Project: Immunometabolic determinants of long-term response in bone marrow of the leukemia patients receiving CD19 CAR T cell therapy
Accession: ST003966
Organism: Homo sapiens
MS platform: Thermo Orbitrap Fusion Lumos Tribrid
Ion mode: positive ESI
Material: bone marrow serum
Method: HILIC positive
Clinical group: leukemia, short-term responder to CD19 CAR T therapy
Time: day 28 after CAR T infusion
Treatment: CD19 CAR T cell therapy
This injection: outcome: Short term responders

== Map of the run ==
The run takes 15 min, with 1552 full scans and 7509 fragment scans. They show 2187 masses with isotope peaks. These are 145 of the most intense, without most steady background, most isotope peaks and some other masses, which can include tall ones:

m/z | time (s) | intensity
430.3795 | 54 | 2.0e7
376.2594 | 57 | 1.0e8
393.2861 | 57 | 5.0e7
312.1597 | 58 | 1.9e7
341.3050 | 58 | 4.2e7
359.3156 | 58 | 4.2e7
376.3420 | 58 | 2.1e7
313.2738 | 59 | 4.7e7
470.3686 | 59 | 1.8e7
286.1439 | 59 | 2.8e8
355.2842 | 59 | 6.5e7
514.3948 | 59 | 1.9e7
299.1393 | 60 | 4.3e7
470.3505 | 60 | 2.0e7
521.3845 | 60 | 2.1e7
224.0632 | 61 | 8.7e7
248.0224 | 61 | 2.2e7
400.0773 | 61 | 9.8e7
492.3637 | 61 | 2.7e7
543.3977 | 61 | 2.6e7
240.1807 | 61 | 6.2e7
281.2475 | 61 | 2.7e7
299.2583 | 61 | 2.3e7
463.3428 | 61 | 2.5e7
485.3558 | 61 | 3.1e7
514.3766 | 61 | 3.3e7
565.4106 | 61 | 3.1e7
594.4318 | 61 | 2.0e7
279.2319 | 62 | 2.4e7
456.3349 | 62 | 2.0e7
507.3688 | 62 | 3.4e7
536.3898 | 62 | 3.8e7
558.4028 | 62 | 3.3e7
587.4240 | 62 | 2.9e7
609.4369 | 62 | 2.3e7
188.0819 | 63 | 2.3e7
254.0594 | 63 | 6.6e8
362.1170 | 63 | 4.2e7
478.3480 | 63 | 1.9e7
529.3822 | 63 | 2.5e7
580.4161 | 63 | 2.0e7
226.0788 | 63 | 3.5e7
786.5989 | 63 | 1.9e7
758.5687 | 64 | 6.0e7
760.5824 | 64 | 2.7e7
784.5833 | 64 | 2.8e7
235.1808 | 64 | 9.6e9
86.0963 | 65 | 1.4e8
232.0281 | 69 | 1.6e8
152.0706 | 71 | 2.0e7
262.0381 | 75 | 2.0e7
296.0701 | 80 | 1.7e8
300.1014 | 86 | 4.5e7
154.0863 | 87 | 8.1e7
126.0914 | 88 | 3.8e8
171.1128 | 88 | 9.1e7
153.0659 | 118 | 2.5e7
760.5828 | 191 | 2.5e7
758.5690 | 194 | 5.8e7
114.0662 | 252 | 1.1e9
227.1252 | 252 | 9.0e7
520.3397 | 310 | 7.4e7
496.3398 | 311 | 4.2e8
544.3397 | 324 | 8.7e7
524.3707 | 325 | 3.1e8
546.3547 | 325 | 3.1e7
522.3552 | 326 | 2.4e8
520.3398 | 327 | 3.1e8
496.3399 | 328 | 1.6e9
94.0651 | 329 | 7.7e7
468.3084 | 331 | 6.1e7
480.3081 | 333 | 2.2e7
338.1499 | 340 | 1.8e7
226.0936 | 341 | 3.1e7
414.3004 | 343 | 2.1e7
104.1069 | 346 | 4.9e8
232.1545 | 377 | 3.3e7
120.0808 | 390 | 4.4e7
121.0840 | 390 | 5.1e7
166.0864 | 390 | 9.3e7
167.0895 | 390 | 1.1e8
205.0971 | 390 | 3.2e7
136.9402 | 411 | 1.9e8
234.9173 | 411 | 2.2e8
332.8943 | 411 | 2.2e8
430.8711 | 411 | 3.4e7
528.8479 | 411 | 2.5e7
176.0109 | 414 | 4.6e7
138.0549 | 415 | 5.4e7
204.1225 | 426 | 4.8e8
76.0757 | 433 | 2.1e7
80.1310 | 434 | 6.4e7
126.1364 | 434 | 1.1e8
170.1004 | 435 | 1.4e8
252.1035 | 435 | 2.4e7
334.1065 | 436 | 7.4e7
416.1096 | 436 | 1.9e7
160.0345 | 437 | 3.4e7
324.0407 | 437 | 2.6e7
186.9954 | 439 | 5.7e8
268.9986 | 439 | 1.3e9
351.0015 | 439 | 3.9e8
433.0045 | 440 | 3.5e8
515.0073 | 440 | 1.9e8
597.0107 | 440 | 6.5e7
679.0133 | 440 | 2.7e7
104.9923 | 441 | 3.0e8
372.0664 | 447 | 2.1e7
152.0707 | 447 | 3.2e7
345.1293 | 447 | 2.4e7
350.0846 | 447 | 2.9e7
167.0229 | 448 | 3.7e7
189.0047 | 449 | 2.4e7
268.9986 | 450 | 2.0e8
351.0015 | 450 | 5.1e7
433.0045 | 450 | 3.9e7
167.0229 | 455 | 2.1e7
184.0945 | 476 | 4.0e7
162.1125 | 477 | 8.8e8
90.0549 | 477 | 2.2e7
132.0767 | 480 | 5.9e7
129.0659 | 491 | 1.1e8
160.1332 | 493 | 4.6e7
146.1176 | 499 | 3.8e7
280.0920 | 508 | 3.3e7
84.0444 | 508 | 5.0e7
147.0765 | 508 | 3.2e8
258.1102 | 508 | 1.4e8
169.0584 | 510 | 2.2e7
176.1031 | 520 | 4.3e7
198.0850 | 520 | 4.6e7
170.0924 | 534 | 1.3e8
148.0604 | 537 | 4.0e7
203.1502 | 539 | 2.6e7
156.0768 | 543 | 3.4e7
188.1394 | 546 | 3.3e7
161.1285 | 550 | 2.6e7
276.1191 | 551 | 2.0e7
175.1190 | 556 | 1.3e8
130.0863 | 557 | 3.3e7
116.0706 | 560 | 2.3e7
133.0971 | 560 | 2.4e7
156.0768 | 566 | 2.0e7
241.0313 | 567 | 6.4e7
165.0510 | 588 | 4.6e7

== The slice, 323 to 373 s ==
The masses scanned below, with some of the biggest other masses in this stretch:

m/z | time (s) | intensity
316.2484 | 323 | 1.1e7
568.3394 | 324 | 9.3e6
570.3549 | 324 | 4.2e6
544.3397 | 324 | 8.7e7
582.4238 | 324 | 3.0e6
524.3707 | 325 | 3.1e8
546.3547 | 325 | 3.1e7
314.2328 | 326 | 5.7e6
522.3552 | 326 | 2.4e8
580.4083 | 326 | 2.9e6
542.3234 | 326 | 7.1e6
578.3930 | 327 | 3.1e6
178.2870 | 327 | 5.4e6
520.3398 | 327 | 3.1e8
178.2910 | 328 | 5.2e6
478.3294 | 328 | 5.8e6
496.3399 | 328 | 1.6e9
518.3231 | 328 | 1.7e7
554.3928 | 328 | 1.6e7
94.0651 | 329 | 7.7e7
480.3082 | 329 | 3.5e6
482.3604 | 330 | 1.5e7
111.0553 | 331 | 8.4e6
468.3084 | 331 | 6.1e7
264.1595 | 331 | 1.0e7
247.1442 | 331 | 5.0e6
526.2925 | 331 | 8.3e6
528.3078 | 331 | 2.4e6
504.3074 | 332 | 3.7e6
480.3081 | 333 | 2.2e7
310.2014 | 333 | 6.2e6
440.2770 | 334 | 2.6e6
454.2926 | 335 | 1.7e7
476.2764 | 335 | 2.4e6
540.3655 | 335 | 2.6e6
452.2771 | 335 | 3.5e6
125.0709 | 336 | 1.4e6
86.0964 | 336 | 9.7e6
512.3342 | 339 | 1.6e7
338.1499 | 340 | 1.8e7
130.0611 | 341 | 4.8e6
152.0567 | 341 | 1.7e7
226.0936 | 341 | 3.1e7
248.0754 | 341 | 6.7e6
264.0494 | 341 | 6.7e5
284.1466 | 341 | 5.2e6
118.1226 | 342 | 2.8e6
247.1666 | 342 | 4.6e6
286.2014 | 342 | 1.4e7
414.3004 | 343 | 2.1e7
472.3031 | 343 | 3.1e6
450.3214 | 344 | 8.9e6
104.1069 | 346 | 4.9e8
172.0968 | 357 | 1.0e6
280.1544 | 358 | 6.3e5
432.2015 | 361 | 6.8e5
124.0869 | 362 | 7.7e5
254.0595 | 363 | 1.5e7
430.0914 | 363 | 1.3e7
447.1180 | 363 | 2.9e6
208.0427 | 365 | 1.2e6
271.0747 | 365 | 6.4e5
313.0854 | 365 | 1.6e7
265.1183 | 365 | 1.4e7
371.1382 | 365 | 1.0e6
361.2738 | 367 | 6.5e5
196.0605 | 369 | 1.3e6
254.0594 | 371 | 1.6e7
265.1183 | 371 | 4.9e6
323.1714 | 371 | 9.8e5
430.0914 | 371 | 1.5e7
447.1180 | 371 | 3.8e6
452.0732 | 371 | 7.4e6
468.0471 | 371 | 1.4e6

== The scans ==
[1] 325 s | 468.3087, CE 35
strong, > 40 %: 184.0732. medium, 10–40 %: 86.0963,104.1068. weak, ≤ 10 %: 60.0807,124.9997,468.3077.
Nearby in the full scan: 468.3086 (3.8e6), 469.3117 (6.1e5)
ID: LPC 14:0, C22H46NO7P, [M+H]+; lysophosphatidylcholine by its class-specific fragments.
Peak formulas, by exact mass:
- 86.0963 = C5H12N+
- 104.1068 = C5H14NO+
- 124.9997 = C2H6O4P+
- 184.0732 = C5H15NO4P+
- 468.3077 = C22H47NO7P+ precursor

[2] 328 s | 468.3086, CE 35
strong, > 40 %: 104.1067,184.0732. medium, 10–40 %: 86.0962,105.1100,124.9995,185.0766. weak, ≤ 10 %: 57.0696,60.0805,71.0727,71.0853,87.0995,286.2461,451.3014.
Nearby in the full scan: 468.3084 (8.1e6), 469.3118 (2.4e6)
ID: lysophosphatidylcholine; LPC 14:0; C22H46NO7P; [M+H]+.
Peak formulas, by exact mass:
- 60.0805 = C3H10N+
- 86.0962 = C5H12N+
- 104.1067 = C5H14NO+
- 124.9995 = C2H6O4P+
- 184.0732 = C5H15NO4P+

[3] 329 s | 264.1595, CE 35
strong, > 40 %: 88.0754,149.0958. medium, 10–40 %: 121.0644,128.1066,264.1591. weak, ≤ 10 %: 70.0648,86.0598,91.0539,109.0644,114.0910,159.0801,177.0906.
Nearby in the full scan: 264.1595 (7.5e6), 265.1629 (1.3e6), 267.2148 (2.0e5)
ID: Composition C15H22NO3+; not identified further. Likely class: Organooxygen compounds.
Peak formulas, by exact mass:
- 70.0648 = C4H8N+
- 88.0754 = C4H10NO+
- 109.0644 = C7H9O+
- 121.0644 = C8H9O+
- 128.1066 = C7H14NO+
- 149.0958 = C10H13O+
- 264.1591 = C15H22NO3+ precursor

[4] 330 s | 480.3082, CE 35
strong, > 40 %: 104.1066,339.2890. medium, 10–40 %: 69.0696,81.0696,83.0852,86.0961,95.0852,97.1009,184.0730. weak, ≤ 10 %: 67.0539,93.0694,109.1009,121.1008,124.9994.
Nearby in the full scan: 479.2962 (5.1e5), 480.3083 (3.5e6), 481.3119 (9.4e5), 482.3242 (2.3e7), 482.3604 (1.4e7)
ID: Composition C23H47NO7P+; not identified further. Likely class: Glycerophospholipids.
Peak formulas, by exact mass:
- 67.0539 = C5H7+
- 69.0696 = C5H9+
- 81.0696 = C6H9+
- 83.0852 = C6H11+
- 86.0961 = C5H12N+
- 93.0694 = C7H9+
- 95.0852 = C7H11+
- 97.1009 = C7H13+
- 104.1066 = C5H14NO+
- 109.1009 = C8H13+
- 121.1008 = C9H13+
- 124.9994 = C2H6O4P+
- 184.0730 = C5H15NO4P+
- 339.2890 = C21H39O3+

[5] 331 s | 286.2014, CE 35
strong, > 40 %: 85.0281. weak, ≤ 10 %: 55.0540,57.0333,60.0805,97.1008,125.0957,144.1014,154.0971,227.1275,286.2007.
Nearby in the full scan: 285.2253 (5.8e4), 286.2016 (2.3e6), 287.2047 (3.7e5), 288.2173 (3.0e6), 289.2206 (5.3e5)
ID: Composition C15H28NO4+; not identified further. Likely class: Fatty Acyls.
Peak formulas, by exact mass:
- 60.0805 = C3H10N+
- 85.0281 = C4H5O2+
- 286.2007 = C15H28NO4+ precursor

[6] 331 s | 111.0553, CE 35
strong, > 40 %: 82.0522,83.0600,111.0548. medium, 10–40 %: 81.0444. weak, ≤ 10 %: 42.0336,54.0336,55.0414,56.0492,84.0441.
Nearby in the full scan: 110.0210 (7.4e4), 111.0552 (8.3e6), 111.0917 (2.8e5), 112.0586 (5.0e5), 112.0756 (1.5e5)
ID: Composition C5H7N2O+; not identified further. Likely class: Azoles. Possibly formed in the source.
Peak formulas, by exact mass:
- 56.0492 = C3H6N+ loss of C2HNO
- 81.0444 = C4H5N2+ loss of CH2O
- 83.0600 = C4H7N2+ loss of CO
- 111.0548 = C5H7N2O+ precursor

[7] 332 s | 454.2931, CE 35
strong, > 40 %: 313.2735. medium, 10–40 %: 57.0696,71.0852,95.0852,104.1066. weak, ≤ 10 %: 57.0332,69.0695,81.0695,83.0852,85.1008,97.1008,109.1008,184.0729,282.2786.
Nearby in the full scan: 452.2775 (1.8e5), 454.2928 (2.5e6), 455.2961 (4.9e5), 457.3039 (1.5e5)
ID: Composition C21H45NO7P+; not identified further. Likely class: Glycerophospholipids.
Peak formulas, by exact mass:
- 57.0332 = C3H5O+
- 57.0696 = C4H9+
- 69.0695 = C5H9+
- 71.0852 = C5H11+
- 81.0695 = C6H9+
- 83.0852 = C6H11+
- 85.1008 = C6H13+
- 95.0852 = C7H11+
- 97.1008 = C7H13+
- 104.1066 = C5H14NO+
- 109.1008 = C8H13+
- 184.0729 = C5H15NO4P+
- 282.2786 = C18H36NO+
- 313.2735 = C19H37O3+

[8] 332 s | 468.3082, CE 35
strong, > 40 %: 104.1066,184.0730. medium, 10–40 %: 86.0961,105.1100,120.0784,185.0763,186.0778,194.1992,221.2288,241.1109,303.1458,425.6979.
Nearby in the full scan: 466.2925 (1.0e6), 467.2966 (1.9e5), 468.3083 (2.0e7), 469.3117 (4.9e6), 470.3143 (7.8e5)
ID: Fragments are those of a lysophosphatidylcholine. Mass fits LPC 14:0, C22H46NO7P, as [M+H]+.
Peak formulas, by exact mass:
- 86.0961 = C5H12N+
- 104.1066 = C5H14NO+
- 184.0730 = C5H15NO4P+

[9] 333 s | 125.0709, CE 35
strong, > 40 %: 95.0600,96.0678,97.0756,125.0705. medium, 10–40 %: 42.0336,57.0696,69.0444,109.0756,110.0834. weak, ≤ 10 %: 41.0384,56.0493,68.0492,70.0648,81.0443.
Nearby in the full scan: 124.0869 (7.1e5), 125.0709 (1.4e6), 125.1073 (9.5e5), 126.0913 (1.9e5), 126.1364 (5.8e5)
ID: Likely formula C6H8N2O ([M+H]+, ion C6H9N2O+). Likely class: Azoles.
Structure candidates for C6H8N2O [M+H]+, most likely first:
- 2-(3-methylimidazol-4-yl)acetaldehyde, Cn1cncc1CC=O, p=0.33
- Cn1cnc(CC=O)c1, p=0.19
- 4-methylpyrazine-1-carbaldehyde, CN1C=CN(C=O)C=C1, p=0.03
- something else, p=0.45
Peak formulas, by exact mass:
- 41.0384 = C3H5+ loss of C3H4N2O
- 42.0336 = C2H4N+ loss of C4H5NO
- 57.0696 = C4H9+ loss of C2N2O
- 68.0492 = C4H6N+ loss of C2H3NO
- 69.0444 = C3H5N2+ loss of C3H4O
- 70.0648 = C4H8N+ loss of C2HNO
- 81.0443 = C4H5N2+ loss of C2H4O
- 95.0600 = C5H7N2+ loss of CH2O
- 97.0756 = C5H9N2+ loss of CO
- 125.0705 = C6H9N2O+ precursor

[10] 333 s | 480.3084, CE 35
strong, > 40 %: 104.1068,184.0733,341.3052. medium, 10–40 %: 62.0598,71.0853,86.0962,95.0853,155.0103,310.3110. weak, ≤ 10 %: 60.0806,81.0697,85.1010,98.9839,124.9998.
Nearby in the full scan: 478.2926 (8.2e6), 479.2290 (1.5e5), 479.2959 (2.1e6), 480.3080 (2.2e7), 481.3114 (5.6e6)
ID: Fragments are those of a lysophosphatidylcholine. Mass fits LPC 15:1, C23H46NO7P, as [M+H]+.
Peak formulas, by exact mass:
- 60.0806 = C3H10N+
- 62.0598 = C2H8NO+
- 71.0853 = C5H11+
- 81.0697 = C6H9+
- 85.1010 = C6H13+
- 86.0962 = C5H12N+
- 95.0853 = C7H11+
- 98.9839 = H4O4P+
- 104.1068 = C5H14NO+
- 124.9998 = C2H6O4P+
- 155.0103 = C3H8O5P+
- 184.0733 = C5H15NO4P+

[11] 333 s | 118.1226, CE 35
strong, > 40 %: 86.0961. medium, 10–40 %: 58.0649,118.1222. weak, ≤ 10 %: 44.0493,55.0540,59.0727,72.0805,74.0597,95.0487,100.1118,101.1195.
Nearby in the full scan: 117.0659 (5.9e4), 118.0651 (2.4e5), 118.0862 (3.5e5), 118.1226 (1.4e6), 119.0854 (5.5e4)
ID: Composition C6H16NO+; not identified further.
Peak formulas, by exact mass:
- 58.0649 = C3H8N+ loss of C3H8O
- 72.0805 = C4H10N+ loss of C2H6O
- 86.0961 = C5H12N+ loss of CH4O
- 118.1222 = C6H16NO+ precursor

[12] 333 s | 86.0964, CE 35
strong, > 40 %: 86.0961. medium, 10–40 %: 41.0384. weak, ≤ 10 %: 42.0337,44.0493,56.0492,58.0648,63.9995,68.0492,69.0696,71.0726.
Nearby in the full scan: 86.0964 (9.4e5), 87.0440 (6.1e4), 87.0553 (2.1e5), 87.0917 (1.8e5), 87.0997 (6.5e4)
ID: Composition C5H12N+; not identified further. Possibly formed in the source.
Peak formulas, by exact mass:
- 41.0384 = C3H5+ loss of C2H7N
- 42.0337 = C2H4N+ loss of C3H8
- 44.0493 = C2H6N+ loss of C3H6
- 56.0492 = C3H6N+ loss of C2H6
- 58.0648 = C3H8N+ loss of C2H4
- 69.0696 = C5H9+ loss of NH3
- 86.0961 = C5H12N+ precursor

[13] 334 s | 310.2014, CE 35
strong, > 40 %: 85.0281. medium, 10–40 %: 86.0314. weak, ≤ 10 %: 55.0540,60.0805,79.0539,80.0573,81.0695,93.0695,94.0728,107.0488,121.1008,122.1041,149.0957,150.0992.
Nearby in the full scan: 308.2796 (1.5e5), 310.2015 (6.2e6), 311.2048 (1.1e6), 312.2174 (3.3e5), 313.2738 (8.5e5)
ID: Composition C17H28NO4+; not identified further. Likely class: Fatty Acyls.
Peak formulas, by exact mass:
- 60.0805 = C3H10N+
- 85.0281 = C4H5O2+
- 93.0695 = C7H9+

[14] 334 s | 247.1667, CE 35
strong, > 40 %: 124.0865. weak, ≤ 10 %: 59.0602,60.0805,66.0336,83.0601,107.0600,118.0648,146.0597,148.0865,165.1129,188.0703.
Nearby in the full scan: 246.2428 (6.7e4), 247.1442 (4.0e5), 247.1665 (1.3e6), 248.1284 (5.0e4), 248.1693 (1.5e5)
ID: Composition C12H19N6+; not identified further.
Peak formulas, by exact mass:
- 60.0805 = C3H10N+
- 124.0865 = C6H10N3+

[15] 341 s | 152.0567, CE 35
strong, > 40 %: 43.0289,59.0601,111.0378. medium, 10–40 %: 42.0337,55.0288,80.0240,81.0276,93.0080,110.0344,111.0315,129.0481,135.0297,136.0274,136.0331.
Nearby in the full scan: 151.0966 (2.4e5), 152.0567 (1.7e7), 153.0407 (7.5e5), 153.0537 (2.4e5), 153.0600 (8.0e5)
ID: Composition C5H6N5O+; not identified further. Likely class: Imidazopyrimidines. Possibly formed in the source.
Peak formulas, by exact mass:
- 42.0337 = C2H4N+
- 55.0288 = C2H3N2+ loss of C3H3N3O
- 80.0240 = C3H2N3+ loss of C2H4N2O
- 93.0080 = C4HN2O+ loss of CH5N3
- 110.0344 = C4H4N3O+ loss of CH2N2
- 135.0297 = C5H3N4O+ loss of NH3

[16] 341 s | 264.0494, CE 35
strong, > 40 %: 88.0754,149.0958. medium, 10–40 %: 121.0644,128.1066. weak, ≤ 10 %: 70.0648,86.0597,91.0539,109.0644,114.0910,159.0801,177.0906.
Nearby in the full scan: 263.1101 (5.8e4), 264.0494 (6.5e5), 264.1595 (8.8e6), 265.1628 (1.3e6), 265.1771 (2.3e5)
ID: Composition C8H11KN5O3+; not identified further. Another ion of the same compound would help confirm this. Much of the strong signal is not assigned to this ion. The spectrum may be mixed.

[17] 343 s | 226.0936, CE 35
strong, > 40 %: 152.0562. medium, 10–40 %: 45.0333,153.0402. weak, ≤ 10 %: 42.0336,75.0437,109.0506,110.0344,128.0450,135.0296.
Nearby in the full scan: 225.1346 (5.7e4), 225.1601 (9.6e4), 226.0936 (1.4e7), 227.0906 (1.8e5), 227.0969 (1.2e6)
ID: Comes out with scan 16, and the two masses fit one molecule, C8H11N5O3, as [M+K]+ there and [M+H]+ here. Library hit: Acyclovir; C8H11N5O3; [M+H]+; Nc1nc2c(ncn2COCCO)c(=O)[nH]1. Belongs to Organoheterocyclic compounds > Imidazopyrimidines.
Peak formulas, by exact mass:
- 110.0344 = C4H4N3O+
- 128.0450 = C4H6N3O2+ loss of C4H6N2O
- 135.0296 = C5H3N4O+ loss of C3H9NO2
- 152.0562 = C5H6N5O+ protonated guanine
- 153.0402 = C5H5N4O2+ loss of C3H7NO

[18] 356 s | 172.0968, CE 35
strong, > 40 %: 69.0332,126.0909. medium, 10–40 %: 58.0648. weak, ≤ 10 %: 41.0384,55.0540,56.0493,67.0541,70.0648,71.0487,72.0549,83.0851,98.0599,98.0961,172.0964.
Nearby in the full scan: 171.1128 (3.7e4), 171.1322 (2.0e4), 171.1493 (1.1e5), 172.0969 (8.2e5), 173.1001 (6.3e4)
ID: Likely formula C8H13NO3 ([M+H]+, ion C8H14NO3+). Likely class: Carboxylic acids and derivatives.
Peak formulas, by exact mass:
- 41.0384 = C3H5+
- 58.0648 = C3H8N+
- 69.0332 = C4H5O+
- 98.0961 = C6H12N+ loss of C2H2O3
- 126.0909 = C7H12NO+ loss of CH2O2
- 172.0964 = C8H14NO3+ precursor

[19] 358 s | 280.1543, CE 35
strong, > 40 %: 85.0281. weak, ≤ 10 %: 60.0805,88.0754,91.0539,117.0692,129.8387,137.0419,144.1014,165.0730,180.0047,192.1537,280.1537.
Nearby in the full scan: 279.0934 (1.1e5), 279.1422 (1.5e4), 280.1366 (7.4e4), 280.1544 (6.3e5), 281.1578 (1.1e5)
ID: Composition C15H22NO4+; not identified further. Likely class: Fatty Acyls.
Peak formulas, by exact mass:
- 60.0805 = C3H10N+
- 85.0281 = C4H5O2+
- 91.0539 = C7H7+
- 280.1537 = C15H22NO4+ precursor

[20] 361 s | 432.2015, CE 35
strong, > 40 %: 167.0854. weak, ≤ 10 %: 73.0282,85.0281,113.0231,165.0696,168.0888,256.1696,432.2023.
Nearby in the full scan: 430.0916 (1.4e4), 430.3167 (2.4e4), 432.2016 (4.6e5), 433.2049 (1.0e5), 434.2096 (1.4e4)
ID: [M]+ of C23H30NO7; probably Diphenhydramine N-glucuronide, C[N+](C)(CCOC(c1ccccc1)c1ccccc1)C1OC(C(=O)O)C(O)C(O)C1O or a near isomer. Likely class: Organooxygen compounds.
Structure candidates for C23H30NO7 [M]+, most likely first:
- Diphenhydramine N-glucuronide, C[N+](C)(CCOC(c1ccccc1)c1ccccc1)C1OC(C(=O)O)C(O)C(O)C1O, p=0.39
- something else, p=0.61
Peak formulas, by exact mass:
- 167.0854 = C13H11+
- 256.1696 = C17H22NO+
- 432.2023 = C23H30NO7+ precursor

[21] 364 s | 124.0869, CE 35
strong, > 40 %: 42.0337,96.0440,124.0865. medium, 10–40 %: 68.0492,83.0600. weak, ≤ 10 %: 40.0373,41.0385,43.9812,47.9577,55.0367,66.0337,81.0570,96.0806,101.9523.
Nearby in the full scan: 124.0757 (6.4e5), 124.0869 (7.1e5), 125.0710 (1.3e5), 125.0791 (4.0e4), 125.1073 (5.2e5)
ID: Likely formula C6H9N3 ([M+H]+, ion C6H10N3+).
Structure candidates for C6H9N3 [M+H]+, most likely first:
- 2,4,6-trimethyl-1,3,5-triazine, Cc1nc(C)nc(C)n1, p=0.43
- 3,3'-Iminobispropanenitrile, N#CCCNCCC#N, p=0.10
- 2,5-dimethylpyrimidin-4-amine, Cc1ncc(C)c(N)n1, p=0.03
- something else, p=0.44
Peak formulas, by exact mass:
- 41.0385 = C3H5+ loss of C3H5N3
- 42.0337 = C2H4N+ loss of C4H6N2
- 66.0337 = C4H4N+ loss of C2H6N2
- 68.0492 = C4H6N+ loss of C2H4N2
- 83.0600 = C4H7N2+ loss of C2H3N
- 124.0865 = C6H10N3+ precursor

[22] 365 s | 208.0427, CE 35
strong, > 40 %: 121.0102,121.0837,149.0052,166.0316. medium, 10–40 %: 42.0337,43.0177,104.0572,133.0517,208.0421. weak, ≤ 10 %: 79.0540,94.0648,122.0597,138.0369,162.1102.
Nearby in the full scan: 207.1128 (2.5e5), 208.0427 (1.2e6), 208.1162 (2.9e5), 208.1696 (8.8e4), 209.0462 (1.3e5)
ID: Tentative composition C10H10NO2S+.
Peak formulas, by exact mass:
- 42.0337 = C2H4N+
- 43.0177 = C2H3O+
- 79.0540 = C6H7+
- 94.0648 = C6H8N+
- 121.0102 = C7H5S+ loss of C3H5NO2
- 122.0597 = C7H8NO+ loss of C3H2OS
- 133.0517 = C8H7NO+•
- 138.0369 = C7H8NS+ loss of C3H2O2
- 149.0052 = C8H5OS+ loss of C2H5NO
- 166.0316 = C8H8NOS+ loss of C2H2O
- 208.0421 = C10H10NO2S+ precursor

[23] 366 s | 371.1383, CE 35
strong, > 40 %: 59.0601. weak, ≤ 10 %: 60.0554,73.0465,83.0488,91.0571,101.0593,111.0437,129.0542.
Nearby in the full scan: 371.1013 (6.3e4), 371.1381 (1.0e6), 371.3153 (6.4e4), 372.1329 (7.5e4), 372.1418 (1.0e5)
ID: Fragments with one fitting formula: 59.0601 C2H7N2+. Formula candidates: C15H23N4O5S+, score 0.74. Top candidate: [M+H]+ of C15H22N4O5S.

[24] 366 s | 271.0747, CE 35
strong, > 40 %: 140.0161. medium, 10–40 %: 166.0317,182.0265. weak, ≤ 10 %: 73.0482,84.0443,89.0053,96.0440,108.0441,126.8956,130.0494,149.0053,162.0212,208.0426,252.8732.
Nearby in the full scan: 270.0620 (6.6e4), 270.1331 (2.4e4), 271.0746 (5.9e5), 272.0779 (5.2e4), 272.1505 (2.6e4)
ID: [M+H]+ of C11H14N2O4S; a weak lead is 3-(Cystein-S-yl)paracetamol, CC(=O)Nc1ccc(O)c(SCC(N)C(=O)O)c1 or something close to it. Likely class: Carboxylic acids and derivatives.
Structure candidates for C11H14N2O4S [M+H]+, most likely first:
- 3-(Cystein-S-yl)paracetamol, CC(=O)Nc1ccc(O)c(SCC(N)C(=O)O)c1, p=0.42
- CC(=O)Nc1ccc(O)cc1SCC(N)C(=O)O, p=0.04
- something else, p=0.54
Peak formulas, by exact mass:
- 84.0443 = C4H6NO+
- 96.0440 = C5H6NO+
- 108.0441 = C6H6NO+
- 140.0161 = C6H6NOS+
- 149.0053 = C8H5OS+
- 166.0317 = C8H8NOS+
- 182.0265 = C8H8NO2S+ loss of C3H7NO2
- 208.0426 = C10H10NO2S+ loss of CH5NO2

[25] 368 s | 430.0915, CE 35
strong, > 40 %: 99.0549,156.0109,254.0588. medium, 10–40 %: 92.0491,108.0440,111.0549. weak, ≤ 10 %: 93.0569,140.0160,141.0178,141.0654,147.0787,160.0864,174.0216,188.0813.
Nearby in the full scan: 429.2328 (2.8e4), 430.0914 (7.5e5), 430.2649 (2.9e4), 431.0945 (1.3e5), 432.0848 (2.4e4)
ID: [M+H]+ of C16H19N3O9S, probably Cc1cc(N(C2OC(C(=O)O)C(O)C(O)C2O)S(=O)(=O)c2ccc(N)cc2)no1. Likely class: Organooxygen compounds.
Structure candidates for C16H19N3O9S [M+H]+, most likely first:
- Cc1cc(N(C2OC(C(=O)O)C(O)C(O)C2O)S(=O)(=O)c2ccc(N)cc2)no1, p=0.72
- Cc1cc(N(C(=O)C2OC(O)C(O)C(O)C2O)S(=O)(=O)c2ccc(N)cc2)no1, p=0.04
- something else, p=0.24
Peak formulas, by exact mass:
- 92.0491 = C6H6N+ (piece *c1ccc(N)cc1)
- 99.0549 = C4H7N2O+
- 108.0440 = C6H6NO+
- 111.0549 = C5H7N2O+
- 140.0160 = C6H6NOS+
- 141.0178 = C6H5O4+
- 141.0654 = C6H9N2O2+
- 156.0109 = C6H6NO2S+ (piece *S(=O)(=O)c1ccc(N)cc1)
- 160.0864 = C9H10N3+
- 174.0216 = C6H8NO3S+
- 188.0813 = C10H10N3O+
- 254.0588 = C10H12N3O3S+ (piece *N(c1cc(C)on1)S(=O)(=O)c1ccc(N)cc1)

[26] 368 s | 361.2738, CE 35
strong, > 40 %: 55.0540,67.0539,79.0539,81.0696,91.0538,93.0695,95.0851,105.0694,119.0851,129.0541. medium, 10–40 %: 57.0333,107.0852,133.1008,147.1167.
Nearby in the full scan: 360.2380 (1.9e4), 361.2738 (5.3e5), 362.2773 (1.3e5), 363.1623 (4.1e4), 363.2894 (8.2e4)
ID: Composition C23H37O3+; not identified further.
Peak formulas, by exact mass:
- 55.0540 = C4H7+
- 57.0333 = C3H5O+
- 67.0539 = C5H7+
- 79.0539 = C6H7+
- 81.0696 = C6H9+
- 91.0538 = C7H7+
- 93.0695 = C7H9+
- 95.0851 = C7H11+
- 105.0694 = C8H9+
- 107.0852 = C8H11+
- 119.0851 = C9H11+
- 129.0541 = C6H9O3+
- 133.1008 = C10H13+
- 147.1167 = C11H15+

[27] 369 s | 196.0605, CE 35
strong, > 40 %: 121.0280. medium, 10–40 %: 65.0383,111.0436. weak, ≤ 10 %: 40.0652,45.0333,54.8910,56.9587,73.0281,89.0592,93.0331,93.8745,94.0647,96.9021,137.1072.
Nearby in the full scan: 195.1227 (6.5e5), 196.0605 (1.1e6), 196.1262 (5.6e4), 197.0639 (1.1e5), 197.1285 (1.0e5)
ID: Composition C9H10NO4+; not identified further.
Peak formulas, by exact mass:
- 45.0333 = C2H5O+
- 65.0383 = C5H5+
- 93.0331 = C6H5O+
- 111.0436 = C6H7O2+ loss of C3H3NO2
- 121.0280 = C7H5O2+ loss of C2H5NO2

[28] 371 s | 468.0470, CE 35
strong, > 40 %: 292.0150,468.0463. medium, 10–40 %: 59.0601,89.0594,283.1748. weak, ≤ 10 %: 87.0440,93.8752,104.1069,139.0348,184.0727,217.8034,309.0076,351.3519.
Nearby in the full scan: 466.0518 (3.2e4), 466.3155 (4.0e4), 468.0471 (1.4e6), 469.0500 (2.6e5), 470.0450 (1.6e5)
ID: Appears at about the same time as scan 25, and the two masses fit one molecule, C16H19N3O9S, as [M+H]+ there and [M+K]+ here. [M+K]+ of C16H19N3O9S; best candidate, uncertain: Cc1cc(N(C2OC(C(=O)O)C(O)C(O)C2O)S(=O)(=O)c2ccc(N)cc2)no1. Another ion of the same compound would help confirm this.
Peak formulas, by exact mass:
- 59.0601 = C2H7N2+
- 87.0440 = C4H7O2+
- 89.0594 = C4H9O2+
- 104.1069 = C5H14NO+
- 139.0348 = C2H7N2O5+
- 292.0150 = C10H11KN3O3S+
- 309.0076 = C14H10KN2O2S+
- 468.0463 = C16H19KN3O9S+ precursor

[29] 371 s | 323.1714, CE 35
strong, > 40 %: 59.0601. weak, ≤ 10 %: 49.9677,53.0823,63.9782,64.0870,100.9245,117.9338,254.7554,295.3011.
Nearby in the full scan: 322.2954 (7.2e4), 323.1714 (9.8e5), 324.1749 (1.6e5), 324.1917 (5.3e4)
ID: Fragments with one fitting formula: 59.0601 C2H7N2+. Formula candidates: C15H23N4O4+, score 0.39.

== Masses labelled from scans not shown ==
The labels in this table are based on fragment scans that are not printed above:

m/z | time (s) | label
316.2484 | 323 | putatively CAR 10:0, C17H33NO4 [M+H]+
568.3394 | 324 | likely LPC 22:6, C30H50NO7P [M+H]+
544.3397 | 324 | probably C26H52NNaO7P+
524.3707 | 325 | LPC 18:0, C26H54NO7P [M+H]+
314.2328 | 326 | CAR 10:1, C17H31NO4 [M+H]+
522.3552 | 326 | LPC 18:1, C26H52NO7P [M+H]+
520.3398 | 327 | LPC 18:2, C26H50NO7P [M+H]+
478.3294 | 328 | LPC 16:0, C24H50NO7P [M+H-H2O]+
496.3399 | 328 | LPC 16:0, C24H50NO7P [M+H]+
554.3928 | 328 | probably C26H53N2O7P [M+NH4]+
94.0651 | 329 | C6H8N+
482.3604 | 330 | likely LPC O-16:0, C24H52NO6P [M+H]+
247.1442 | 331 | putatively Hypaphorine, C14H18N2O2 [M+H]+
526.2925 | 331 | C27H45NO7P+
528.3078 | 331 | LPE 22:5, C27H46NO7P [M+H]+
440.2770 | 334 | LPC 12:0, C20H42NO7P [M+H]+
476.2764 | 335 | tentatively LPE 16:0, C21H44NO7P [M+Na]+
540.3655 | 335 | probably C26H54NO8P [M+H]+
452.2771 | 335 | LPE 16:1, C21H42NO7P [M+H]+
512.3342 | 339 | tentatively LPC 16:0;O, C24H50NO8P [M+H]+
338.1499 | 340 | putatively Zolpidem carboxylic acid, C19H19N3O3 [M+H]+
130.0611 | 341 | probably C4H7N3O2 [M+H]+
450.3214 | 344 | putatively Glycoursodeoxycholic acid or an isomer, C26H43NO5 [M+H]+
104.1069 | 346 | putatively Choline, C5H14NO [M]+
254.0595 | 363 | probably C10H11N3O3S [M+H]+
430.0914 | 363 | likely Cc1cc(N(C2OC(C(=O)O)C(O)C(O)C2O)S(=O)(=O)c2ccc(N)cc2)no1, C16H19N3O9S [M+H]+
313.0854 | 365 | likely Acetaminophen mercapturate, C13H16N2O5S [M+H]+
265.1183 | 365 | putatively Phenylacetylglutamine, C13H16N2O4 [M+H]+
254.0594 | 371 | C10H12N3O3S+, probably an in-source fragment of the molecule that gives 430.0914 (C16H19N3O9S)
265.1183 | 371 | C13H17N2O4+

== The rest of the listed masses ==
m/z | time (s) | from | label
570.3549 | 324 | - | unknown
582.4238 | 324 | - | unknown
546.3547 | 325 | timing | probably [M+Na]+ of the molecule that gives 524.3707 (LPC 18:0)
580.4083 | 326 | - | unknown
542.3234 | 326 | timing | probably [M+Na]+ of the molecule that gives 520.3398 (LPC 18:2)
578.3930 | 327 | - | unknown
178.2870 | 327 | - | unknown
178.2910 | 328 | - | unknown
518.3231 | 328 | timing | probably [M+Na]+ of the molecule that gives 496.3399 (LPC 16:0)
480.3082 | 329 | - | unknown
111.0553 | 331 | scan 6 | C5H7N2O+
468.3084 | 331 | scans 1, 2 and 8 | LPC 14:0, C22H46NO7P [M+H]+
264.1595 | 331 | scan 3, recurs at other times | C15H22NO3+ (perhaps background, or a peak's tail)
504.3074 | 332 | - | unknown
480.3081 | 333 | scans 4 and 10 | LPC 15:1, C23H46NO7P [M+H]+
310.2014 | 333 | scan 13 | C17H28NO4+
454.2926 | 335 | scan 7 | C21H45NO7P+
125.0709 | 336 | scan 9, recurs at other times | probably C6H8N2O [M+H]+ (perhaps background, or a peak's tail)
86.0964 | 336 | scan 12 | C5H12N+
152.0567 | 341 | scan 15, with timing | C5H6N5O+, probably an in-source fragment of the molecule that gives 226.0936 (putatively Acyclovir)
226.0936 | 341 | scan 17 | putatively Acyclovir, C8H11N5O3 [M+H]+
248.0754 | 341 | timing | probably [M+Na]+ of the molecule that gives 226.0936 (putatively Acyclovir)
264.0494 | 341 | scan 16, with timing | probably [M+K]+ of the molecule that gives 226.0936 (putatively Acyclovir)
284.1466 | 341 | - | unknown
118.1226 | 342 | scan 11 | C6H16NO+
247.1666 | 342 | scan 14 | C12H19N6+
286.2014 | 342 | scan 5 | C15H28NO4+
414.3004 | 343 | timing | probably [M+H-2H2O]+ of the molecule that gives 450.3214 (putatively Glycoursodeoxycholic acid or an isomer)
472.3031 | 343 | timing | probably [M+Na]+ of the molecule that gives 450.3214 (putatively Glycoursodeoxycholic acid or an isomer)
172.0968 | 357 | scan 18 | probably C8H13NO3 [M+H]+
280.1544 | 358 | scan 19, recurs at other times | C15H22NO4+ (perhaps background, or a peak's tail)
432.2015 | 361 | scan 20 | likely Diphenhydramine N-glucuronide or an isomer, C23H30NO7 [M]+
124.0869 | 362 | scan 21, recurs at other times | probably C6H9N3 [M+H]+ (perhaps background, or a peak's tail)
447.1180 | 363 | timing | probably [M+NH4]+ of the molecule that gives 430.0914 (C16H19N3O9S)
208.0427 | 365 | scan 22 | tentatively C10H10NO2S+
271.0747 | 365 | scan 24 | tentatively 3-(Cystein-S-yl)paracetamol or an isomer, C11H14N2O4S [M+H]+
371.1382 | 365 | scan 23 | unknown
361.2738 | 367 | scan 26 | C23H37O3+
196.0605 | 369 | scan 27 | C9H10NO4+
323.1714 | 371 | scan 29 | unknown
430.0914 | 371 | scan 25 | likely Cc1cc(N(C2OC(C(=O)O)C(O)C(O)C2O)S(=O)(=O)c2ccc(N)cc2)no1, C16H19N3O9S [M+H]+
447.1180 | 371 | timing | probably [M+NH4]+ of the molecule that gives 430.0914 (C16H19N3O9S)
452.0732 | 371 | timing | probably [M+Na]+ of the molecule that gives 430.0914 (C16H19N3O9S)
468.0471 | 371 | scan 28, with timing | probably [M+K]+ of the molecule that gives 430.0914 (C16H19N3O9S)

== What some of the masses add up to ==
- At 325 s, 2 masses probably come from one molecule, LPC 18:0 (C26H54NO7P): 524.3707 [M+H]+ and 546.3547 [M+Na]+.
- At 327 s, 2 masses probably come from one molecule, LPC 18:2 (C26H50NO7P): 520.3398 [M+H]+ and 542.3234 [M+Na]+.
- At 328 s, 2 masses probably come from one molecule, LPC 16:0 (C24H50NO7P): 496.3399 [M+H]+ and 518.3231 [M+Na]+.
- At 341 s, 4 masses probably come from one molecule, putatively Acyclovir (C8H11N5O3): 226.0936 [M+H]+, 248.0754 [M+Na]+, 264.0494 [M+K]+ and 152.0567 fragment.
- At 344 s, 3 masses probably come from one molecule, putatively Glycoursodeoxycholic acid or an isomer (C26H43NO5): 450.3214 [M+H]+, 472.3031 [M+Na]+ and 414.3004 [M+H-2H2O]+.
- At 363 s, 2 masses probably come from one molecule, likely Cc1cc(N(C2OC(C(=O)O)C(O)C(O)C2O)S(=O)(=O)c2ccc(N)cc2)no1 (C16H19N3O9S): 430.0914 [M+H]+ and 447.1180 [M+NH4]+.
- At 371 s, 5 masses probably come from one molecule, likely Cc1cc(N(C2OC(C(=O)O)C(O)C(O)C2O)S(=O)(=O)c2ccc(N)cc2)no1 (C16H19N3O9S): 430.0914 [M+H]+, 452.0732 [M+Na]+, 447.1180 [M+NH4]+, 468.0471 [M+K]+ and 254.0594 fragment.